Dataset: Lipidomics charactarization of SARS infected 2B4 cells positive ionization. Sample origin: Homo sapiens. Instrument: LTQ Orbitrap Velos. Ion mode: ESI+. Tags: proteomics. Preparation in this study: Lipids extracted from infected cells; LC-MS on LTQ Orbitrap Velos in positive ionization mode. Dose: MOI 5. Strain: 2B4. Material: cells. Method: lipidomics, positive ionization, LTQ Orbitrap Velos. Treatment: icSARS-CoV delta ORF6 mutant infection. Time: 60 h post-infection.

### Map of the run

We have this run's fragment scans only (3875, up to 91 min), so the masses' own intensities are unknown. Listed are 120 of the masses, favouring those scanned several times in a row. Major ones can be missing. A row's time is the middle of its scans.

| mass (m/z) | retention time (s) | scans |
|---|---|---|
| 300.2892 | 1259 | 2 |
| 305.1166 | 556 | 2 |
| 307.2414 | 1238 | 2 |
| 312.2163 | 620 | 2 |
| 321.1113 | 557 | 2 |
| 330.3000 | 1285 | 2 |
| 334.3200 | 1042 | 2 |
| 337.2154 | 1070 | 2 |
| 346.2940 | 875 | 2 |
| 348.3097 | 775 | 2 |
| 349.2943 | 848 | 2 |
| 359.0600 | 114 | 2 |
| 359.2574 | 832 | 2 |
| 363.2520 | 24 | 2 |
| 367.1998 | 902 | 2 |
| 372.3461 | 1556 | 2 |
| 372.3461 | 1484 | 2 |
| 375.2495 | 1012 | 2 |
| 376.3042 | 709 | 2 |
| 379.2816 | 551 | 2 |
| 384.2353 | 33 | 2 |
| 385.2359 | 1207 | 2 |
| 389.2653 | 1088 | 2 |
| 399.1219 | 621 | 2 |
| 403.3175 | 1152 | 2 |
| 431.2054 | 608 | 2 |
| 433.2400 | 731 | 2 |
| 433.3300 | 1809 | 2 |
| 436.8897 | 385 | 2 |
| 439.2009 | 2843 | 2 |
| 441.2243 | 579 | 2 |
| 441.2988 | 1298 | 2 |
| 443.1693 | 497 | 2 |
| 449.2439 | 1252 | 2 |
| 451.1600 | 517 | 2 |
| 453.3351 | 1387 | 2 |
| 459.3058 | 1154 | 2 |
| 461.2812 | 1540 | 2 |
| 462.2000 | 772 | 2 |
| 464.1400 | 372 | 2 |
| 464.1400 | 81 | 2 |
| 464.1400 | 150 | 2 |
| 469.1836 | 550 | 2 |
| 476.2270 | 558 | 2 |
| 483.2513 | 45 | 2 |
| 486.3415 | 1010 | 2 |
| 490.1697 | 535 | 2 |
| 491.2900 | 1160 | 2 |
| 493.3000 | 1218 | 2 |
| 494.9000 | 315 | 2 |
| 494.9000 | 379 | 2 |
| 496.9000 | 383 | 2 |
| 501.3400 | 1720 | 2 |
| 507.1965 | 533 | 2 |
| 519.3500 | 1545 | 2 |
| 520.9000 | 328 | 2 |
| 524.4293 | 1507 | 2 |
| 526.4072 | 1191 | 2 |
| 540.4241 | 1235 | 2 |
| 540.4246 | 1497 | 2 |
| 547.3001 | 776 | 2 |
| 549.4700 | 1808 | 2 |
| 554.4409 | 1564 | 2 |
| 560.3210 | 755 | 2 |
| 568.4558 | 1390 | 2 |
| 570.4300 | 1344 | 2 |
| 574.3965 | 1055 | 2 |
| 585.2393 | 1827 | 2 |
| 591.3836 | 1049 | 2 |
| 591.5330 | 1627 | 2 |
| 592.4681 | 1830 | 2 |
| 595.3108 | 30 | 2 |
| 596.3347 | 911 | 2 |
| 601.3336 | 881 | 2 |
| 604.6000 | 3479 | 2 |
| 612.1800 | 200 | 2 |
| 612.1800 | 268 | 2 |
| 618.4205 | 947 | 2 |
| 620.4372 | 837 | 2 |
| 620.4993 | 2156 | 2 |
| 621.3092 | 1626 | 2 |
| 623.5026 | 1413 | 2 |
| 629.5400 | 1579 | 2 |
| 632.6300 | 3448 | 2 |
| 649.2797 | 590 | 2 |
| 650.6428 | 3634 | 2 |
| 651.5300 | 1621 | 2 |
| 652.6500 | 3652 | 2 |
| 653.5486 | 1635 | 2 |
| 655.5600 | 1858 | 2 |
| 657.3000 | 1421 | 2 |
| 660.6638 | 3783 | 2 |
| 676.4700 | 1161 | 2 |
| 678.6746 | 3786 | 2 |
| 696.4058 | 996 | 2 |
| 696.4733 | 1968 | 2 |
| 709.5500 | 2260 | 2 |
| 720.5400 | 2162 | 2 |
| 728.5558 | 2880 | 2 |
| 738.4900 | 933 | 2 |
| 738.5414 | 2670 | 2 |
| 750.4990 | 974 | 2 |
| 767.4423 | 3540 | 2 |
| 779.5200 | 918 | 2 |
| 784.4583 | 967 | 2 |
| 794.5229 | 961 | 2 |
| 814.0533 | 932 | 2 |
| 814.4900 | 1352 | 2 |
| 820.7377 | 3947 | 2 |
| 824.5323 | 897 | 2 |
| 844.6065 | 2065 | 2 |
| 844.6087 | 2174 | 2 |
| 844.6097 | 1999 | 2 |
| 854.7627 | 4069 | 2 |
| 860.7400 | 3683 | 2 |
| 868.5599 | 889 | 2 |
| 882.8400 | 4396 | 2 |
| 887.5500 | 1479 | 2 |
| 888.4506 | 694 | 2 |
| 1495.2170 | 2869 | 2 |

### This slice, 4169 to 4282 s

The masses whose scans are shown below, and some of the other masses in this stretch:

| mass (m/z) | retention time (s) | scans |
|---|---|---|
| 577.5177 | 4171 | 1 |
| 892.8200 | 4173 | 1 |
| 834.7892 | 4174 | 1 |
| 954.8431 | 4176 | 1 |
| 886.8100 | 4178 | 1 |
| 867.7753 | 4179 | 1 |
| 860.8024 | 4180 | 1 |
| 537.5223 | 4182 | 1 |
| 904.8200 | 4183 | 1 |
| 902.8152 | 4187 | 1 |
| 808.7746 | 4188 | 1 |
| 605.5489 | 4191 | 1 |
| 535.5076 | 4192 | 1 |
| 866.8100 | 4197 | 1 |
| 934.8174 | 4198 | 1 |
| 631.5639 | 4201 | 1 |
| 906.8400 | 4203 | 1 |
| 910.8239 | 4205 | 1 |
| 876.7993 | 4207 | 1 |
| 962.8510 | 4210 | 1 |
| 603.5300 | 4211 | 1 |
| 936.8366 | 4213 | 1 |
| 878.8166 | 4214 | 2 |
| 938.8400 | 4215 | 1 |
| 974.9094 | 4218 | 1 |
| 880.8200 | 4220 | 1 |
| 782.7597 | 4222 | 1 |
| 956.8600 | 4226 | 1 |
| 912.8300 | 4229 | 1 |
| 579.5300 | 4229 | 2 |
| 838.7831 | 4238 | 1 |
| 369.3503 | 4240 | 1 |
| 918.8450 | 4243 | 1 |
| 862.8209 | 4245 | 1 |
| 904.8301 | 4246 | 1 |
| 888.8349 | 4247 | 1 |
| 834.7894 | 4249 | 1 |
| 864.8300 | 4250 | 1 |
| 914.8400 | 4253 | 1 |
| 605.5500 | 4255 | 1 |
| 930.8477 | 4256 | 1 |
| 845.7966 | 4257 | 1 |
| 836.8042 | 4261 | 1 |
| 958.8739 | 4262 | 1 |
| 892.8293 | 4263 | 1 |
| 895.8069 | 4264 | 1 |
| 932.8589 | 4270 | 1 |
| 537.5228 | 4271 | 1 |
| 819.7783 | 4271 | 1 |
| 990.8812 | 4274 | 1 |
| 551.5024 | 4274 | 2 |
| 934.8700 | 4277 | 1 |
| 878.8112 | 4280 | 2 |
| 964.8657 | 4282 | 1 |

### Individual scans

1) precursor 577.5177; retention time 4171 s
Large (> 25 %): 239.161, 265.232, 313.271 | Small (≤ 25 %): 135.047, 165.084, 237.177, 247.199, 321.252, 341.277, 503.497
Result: The ion is C37H69O4+. This scan alone may not settle the call. Much of the strong signal is not assigned to this ion.

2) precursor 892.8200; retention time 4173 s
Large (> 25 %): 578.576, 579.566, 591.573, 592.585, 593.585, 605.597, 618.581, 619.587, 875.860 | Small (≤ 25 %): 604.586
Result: Best ion formula, uncertain: C56H108NO6+. The selected precursor is its M+2 isotope peak.

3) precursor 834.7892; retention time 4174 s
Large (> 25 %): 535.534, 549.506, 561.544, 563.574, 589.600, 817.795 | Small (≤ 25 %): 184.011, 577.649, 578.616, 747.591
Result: Best ion formula, uncertain: C53H104NO5+. This scan alone may not settle the call. (p = 0.74).
Peak formulas, by exact mass:
  m/z 563.574 C38H75O2+

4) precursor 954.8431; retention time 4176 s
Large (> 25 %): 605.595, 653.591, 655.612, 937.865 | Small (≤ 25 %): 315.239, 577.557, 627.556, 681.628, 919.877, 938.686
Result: Best ion formula, uncertain: C61H112NO6+. This scan alone may not settle the call. Much of the strong signal is not assigned to this ion.

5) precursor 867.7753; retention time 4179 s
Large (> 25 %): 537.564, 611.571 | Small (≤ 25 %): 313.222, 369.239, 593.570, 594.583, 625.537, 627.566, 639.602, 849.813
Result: Best ion formula, uncertain: C57H103O5+. This scan alone may not settle the call.

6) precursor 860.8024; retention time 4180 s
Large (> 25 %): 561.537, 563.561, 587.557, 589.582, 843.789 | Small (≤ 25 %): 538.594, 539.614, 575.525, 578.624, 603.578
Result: Best ion formula, uncertain: C55H106NO5+. This scan alone may not settle the call. (p = 0.68).
Peak formulas, by exact mass:
  m/z 538.594 C36H76NO+
  m/z 575.525 C37H69NO3+•
  m/z 578.624 C39H80NO+
  m/z 587.557 C36H75O5+

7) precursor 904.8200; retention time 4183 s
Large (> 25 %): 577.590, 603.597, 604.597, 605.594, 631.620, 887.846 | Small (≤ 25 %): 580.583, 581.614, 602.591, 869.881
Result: Best ion formula, uncertain: C57H108NO6+. The selected precursor is its M+2 isotope peak.

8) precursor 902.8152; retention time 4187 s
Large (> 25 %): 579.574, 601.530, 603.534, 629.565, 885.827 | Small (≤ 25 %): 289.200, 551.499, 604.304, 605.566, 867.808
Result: The ion is C57H108NO6+. (p = 1.00).
Peak formulas, by exact mass:
  m/z 289.200 C15H29O5+
  m/z 579.574 C41H73N+•
  m/z 603.534 C39H71O4+

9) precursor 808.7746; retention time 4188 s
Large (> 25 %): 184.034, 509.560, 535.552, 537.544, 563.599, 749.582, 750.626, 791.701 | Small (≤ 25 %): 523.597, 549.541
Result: Best ion formula, uncertain: C51H102NO5+. This scan alone may not settle the call.

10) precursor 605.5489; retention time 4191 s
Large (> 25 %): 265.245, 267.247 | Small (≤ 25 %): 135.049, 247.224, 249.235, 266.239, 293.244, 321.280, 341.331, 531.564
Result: The ion is C39H73O4+. This scan alone may not settle the call.

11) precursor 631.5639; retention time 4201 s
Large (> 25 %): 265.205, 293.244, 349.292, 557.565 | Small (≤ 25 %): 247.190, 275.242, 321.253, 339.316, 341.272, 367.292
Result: Best ion formula, uncertain: C41H75O4+. Much of the strong signal is not assigned to this ion.

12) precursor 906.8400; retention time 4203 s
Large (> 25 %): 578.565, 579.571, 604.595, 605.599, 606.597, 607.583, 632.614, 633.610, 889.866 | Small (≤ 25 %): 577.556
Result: Best ion formula, uncertain: C57H112NO6+. This scan alone may not settle the call.

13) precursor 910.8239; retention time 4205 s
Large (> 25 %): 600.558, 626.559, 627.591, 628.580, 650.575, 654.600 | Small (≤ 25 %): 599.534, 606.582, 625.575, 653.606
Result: Best ion formula, uncertain: C59H108NO5+. This scan alone may not settle the call. (p = 0.76).
Peak formulas, by exact mass:
  m/z 600.558 C36H74NO5+
  m/z 606.582 C39H76NO3+
  m/z 625.575 C39H77O5+
  m/z 627.591 C39H79O5+
  m/z 628.580 C42H76O3+•
  m/z 653.606 C41H81O5+
  m/z 654.600 C40H80NO5+

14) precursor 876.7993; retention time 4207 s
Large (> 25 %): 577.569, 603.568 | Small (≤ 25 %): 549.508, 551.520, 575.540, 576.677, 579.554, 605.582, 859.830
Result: Best ion formula, uncertain: C55H106NO6+. This scan alone may not settle the call.

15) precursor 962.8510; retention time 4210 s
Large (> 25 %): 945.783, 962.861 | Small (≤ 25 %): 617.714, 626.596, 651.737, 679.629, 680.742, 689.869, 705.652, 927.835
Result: Best ion formula, uncertain: C63H112NO5+. Another ion of the same compound would help confirm this.

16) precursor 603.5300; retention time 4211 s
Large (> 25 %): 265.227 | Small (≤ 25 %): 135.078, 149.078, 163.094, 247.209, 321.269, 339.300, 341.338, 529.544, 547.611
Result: Best ion formula, uncertain: C39H71O4+. This scan alone may not settle the call. Much of the strong signal is not assigned to this ion.

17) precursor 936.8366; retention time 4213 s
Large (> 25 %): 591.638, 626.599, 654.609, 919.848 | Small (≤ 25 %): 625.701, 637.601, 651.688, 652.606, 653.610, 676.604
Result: Best ion formula, uncertain: C61H110NO5+. This scan alone may not settle the call.

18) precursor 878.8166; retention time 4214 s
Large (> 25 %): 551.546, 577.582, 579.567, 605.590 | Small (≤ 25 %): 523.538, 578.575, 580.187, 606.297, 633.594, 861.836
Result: Best ion formula, uncertain: C55H108NO6+. This scan alone may not settle the call.

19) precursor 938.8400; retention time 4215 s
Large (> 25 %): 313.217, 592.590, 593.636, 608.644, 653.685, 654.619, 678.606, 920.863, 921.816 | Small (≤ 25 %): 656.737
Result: Best ion formula, uncertain: C61H110NO5+. The selected precursor is its M+2 isotope peak. (p = 0.64)

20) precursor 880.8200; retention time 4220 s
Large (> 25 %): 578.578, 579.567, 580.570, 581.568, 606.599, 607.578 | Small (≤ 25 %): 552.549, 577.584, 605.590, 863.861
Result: Best ion formula, uncertain: C55H108NO6+. The selected precursor is its M+2 isotope peak.

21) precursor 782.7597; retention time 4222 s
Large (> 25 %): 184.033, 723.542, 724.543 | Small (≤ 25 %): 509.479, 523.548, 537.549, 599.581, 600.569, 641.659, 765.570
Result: Best ion formula, uncertain: C49H100NO5+. This scan alone may not settle the call. Much of the strong signal is not assigned to this ion.

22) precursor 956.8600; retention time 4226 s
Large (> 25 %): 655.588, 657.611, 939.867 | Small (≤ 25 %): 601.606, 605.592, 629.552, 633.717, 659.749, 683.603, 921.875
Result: Best ion formula, uncertain: C61H114NO6+.

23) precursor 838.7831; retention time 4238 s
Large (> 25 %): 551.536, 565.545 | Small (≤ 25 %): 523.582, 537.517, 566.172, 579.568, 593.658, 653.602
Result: The ion is C52H104NO6+. (p = 0.97). Class: Glycerolipids.
Peak formulas, by exact mass:
  m/z 551.536 C36H71O3+
  m/z 579.568 C38H75O3+

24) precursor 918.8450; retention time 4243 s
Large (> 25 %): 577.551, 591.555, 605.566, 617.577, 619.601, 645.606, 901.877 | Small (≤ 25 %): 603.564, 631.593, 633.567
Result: The ion is C58H112NO6+. (p = 1.00).
Peak formulas, by exact mass:
  m/z 617.577 C40H75NO3+•
  m/z 619.601 C41H79O3+
  m/z 645.606 C42H79NO3+•

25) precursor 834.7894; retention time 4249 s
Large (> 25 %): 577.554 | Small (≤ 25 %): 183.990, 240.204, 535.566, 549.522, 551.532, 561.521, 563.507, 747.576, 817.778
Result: Best ion formula, uncertain: C53H104NO5+. (p = 0.80).
Peak formulas, by exact mass:
  m/z 549.522 C36H69O3+
  m/z 561.521 C37H69O3+
  m/z 577.554 C38H73O3+

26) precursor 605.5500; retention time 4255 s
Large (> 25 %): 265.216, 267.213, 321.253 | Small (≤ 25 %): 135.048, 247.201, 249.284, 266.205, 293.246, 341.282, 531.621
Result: Best ion formula, uncertain: C39H73O4+.

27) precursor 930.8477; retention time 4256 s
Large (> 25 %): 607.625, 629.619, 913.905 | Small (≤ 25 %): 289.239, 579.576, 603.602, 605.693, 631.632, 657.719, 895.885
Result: The ion is C59H112NO6+. (p = 0.91). Class: Glycerolipids.
Peak formulas, by exact mass:
  m/z 629.619 C43H81O2+

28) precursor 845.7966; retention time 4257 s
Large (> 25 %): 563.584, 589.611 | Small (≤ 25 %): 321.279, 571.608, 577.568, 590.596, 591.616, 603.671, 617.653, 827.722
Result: Best ion formula, uncertain: C55H105O5+. Another ion of the same compound would help confirm this. Much of the strong signal is not assigned to this ion.

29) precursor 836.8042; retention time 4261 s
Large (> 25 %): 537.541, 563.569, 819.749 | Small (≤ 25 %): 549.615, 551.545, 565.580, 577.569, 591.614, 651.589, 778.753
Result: Best ion formula, uncertain: C53H106NO5+. This scan alone may not settle the call. Much of the strong signal is not assigned to this ion.

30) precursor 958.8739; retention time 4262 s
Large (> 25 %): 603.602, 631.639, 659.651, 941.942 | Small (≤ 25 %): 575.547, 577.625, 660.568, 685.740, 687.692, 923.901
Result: Best ion formula, uncertain: C61H116NO6+. This scan alone may not settle the call.

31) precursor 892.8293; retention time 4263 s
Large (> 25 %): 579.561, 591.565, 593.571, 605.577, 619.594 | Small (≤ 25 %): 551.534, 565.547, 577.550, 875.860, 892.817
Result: Best ion formula, uncertain: C56H110NO6+. This scan alone may not settle the call.

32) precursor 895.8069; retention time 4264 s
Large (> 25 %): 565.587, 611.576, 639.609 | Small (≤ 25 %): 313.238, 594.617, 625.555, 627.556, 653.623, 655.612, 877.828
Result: Best ion formula, uncertain: C59H107O5+. This scan alone may not settle the call.

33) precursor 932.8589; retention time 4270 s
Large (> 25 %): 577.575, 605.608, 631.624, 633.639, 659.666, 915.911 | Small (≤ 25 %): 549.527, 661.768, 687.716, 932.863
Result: Best ion formula, uncertain: C59H114NO6+. (p = 0.79).
Peak formulas, by exact mass:
  m/z 659.666 C45H87O2+
  m/z 932.863 precursor

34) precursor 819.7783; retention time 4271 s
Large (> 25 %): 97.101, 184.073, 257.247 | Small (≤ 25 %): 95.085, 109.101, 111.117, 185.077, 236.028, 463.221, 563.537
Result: Fragments with one fitting formula: 111.117 C8H15+, 109.101 C8H13+, 97.101 C7H13+, 95.085 C7H11+.

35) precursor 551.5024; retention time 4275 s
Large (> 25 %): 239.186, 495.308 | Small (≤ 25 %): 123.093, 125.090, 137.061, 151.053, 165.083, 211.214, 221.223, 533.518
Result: The ion is C35H67O4+. This scan alone may not settle the call.

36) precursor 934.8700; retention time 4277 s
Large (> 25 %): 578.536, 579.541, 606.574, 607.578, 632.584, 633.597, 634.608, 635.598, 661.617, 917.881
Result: Best ion formula, uncertain: C59H114NO6+. The selected precursor is its M+2 isotope peak.

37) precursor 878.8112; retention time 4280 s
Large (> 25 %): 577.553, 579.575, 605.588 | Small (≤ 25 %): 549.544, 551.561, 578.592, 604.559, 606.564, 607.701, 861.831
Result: Best ion formula, uncertain: C55H108NO6+.
Peak formulas, by exact mass:
  m/z 577.553 C38H73O3+
  m/z 605.588 C40H77O3+

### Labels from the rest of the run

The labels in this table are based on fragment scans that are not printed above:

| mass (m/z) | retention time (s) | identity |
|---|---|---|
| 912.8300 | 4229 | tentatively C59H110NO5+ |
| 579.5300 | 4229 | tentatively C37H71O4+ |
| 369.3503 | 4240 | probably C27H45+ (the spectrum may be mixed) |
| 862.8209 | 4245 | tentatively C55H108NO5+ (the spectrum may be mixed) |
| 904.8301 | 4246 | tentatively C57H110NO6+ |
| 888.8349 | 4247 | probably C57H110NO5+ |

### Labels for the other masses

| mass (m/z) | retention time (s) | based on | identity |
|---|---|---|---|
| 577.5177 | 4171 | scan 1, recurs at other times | probably C37H69O4+ (the spectrum may be mixed) (perhaps background, or a peak's tail) |
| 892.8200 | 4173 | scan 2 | perhaps an isotope peak of C56H108NO6+ |
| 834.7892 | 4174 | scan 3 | tentatively C53H104NO5+ |
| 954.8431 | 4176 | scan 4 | tentatively C61H112NO6+ (the spectrum may be mixed) |
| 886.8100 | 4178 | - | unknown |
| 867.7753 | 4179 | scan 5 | tentatively C57H103O5+ |
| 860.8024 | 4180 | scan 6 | tentatively C55H106NO5+ |
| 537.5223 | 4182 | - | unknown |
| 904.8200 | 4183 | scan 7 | perhaps an isotope peak of C57H108NO6+ |
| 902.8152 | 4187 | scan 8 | C57H108NO6+ |
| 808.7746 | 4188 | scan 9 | tentatively C51H102NO5+ |
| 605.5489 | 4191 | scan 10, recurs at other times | probably C39H73O4+ (perhaps background, or a peak's tail) |
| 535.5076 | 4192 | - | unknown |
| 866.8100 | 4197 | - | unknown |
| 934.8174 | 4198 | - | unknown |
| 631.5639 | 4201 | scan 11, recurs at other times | tentatively C41H75O4+ (the spectrum may be mixed) (perhaps background, or a peak's tail) |
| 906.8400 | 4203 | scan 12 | tentatively C57H112NO6+ |
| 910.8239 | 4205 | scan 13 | tentatively C59H108NO5+ |
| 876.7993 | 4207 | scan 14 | tentatively C55H106NO6+ |
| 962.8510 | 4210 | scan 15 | tentatively C63H112NO5+ |
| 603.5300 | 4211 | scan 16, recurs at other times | tentatively C39H71O4+ (the spectrum may be mixed) (perhaps background, or a peak's tail) |
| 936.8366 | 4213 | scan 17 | tentatively C61H110NO5+ |
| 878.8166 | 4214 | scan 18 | tentatively C55H108NO6+ |
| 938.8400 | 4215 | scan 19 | perhaps an isotope peak of C61H110NO5+ |
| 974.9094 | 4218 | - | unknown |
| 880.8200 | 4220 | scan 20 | perhaps an isotope peak of C55H108NO6+ |
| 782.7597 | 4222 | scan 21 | tentatively C49H100NO5+ (the spectrum may be mixed) |
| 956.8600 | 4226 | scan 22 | tentatively C61H114NO6+ |
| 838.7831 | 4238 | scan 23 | C52H104NO6+ |
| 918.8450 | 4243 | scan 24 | C58H112NO6+ |
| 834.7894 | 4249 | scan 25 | tentatively C53H104NO5+ |
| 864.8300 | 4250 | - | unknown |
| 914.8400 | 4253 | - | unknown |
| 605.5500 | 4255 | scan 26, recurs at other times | tentatively C39H73O4+ (perhaps background, or a peak's tail) |
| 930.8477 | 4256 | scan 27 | C59H112NO6+ |
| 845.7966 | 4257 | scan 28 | tentatively C55H105O5+ (the spectrum may be mixed) |
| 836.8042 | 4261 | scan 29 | tentatively C53H106NO5+ (the spectrum may be mixed) |
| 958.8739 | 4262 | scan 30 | tentatively C61H116NO6+ |
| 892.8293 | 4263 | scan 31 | tentatively C56H110NO6+ |
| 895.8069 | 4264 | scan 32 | tentatively C59H107O5+ |
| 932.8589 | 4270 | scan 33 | tentatively C59H114NO6+ |
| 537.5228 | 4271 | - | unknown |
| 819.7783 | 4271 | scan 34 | unknown |
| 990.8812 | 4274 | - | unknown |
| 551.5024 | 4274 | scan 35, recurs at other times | probably C35H67O4+ (perhaps background, or a peak's tail) |
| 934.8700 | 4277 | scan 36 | perhaps an isotope peak of C59H114NO6+ |
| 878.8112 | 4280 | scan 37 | tentatively C55H108NO6+ |
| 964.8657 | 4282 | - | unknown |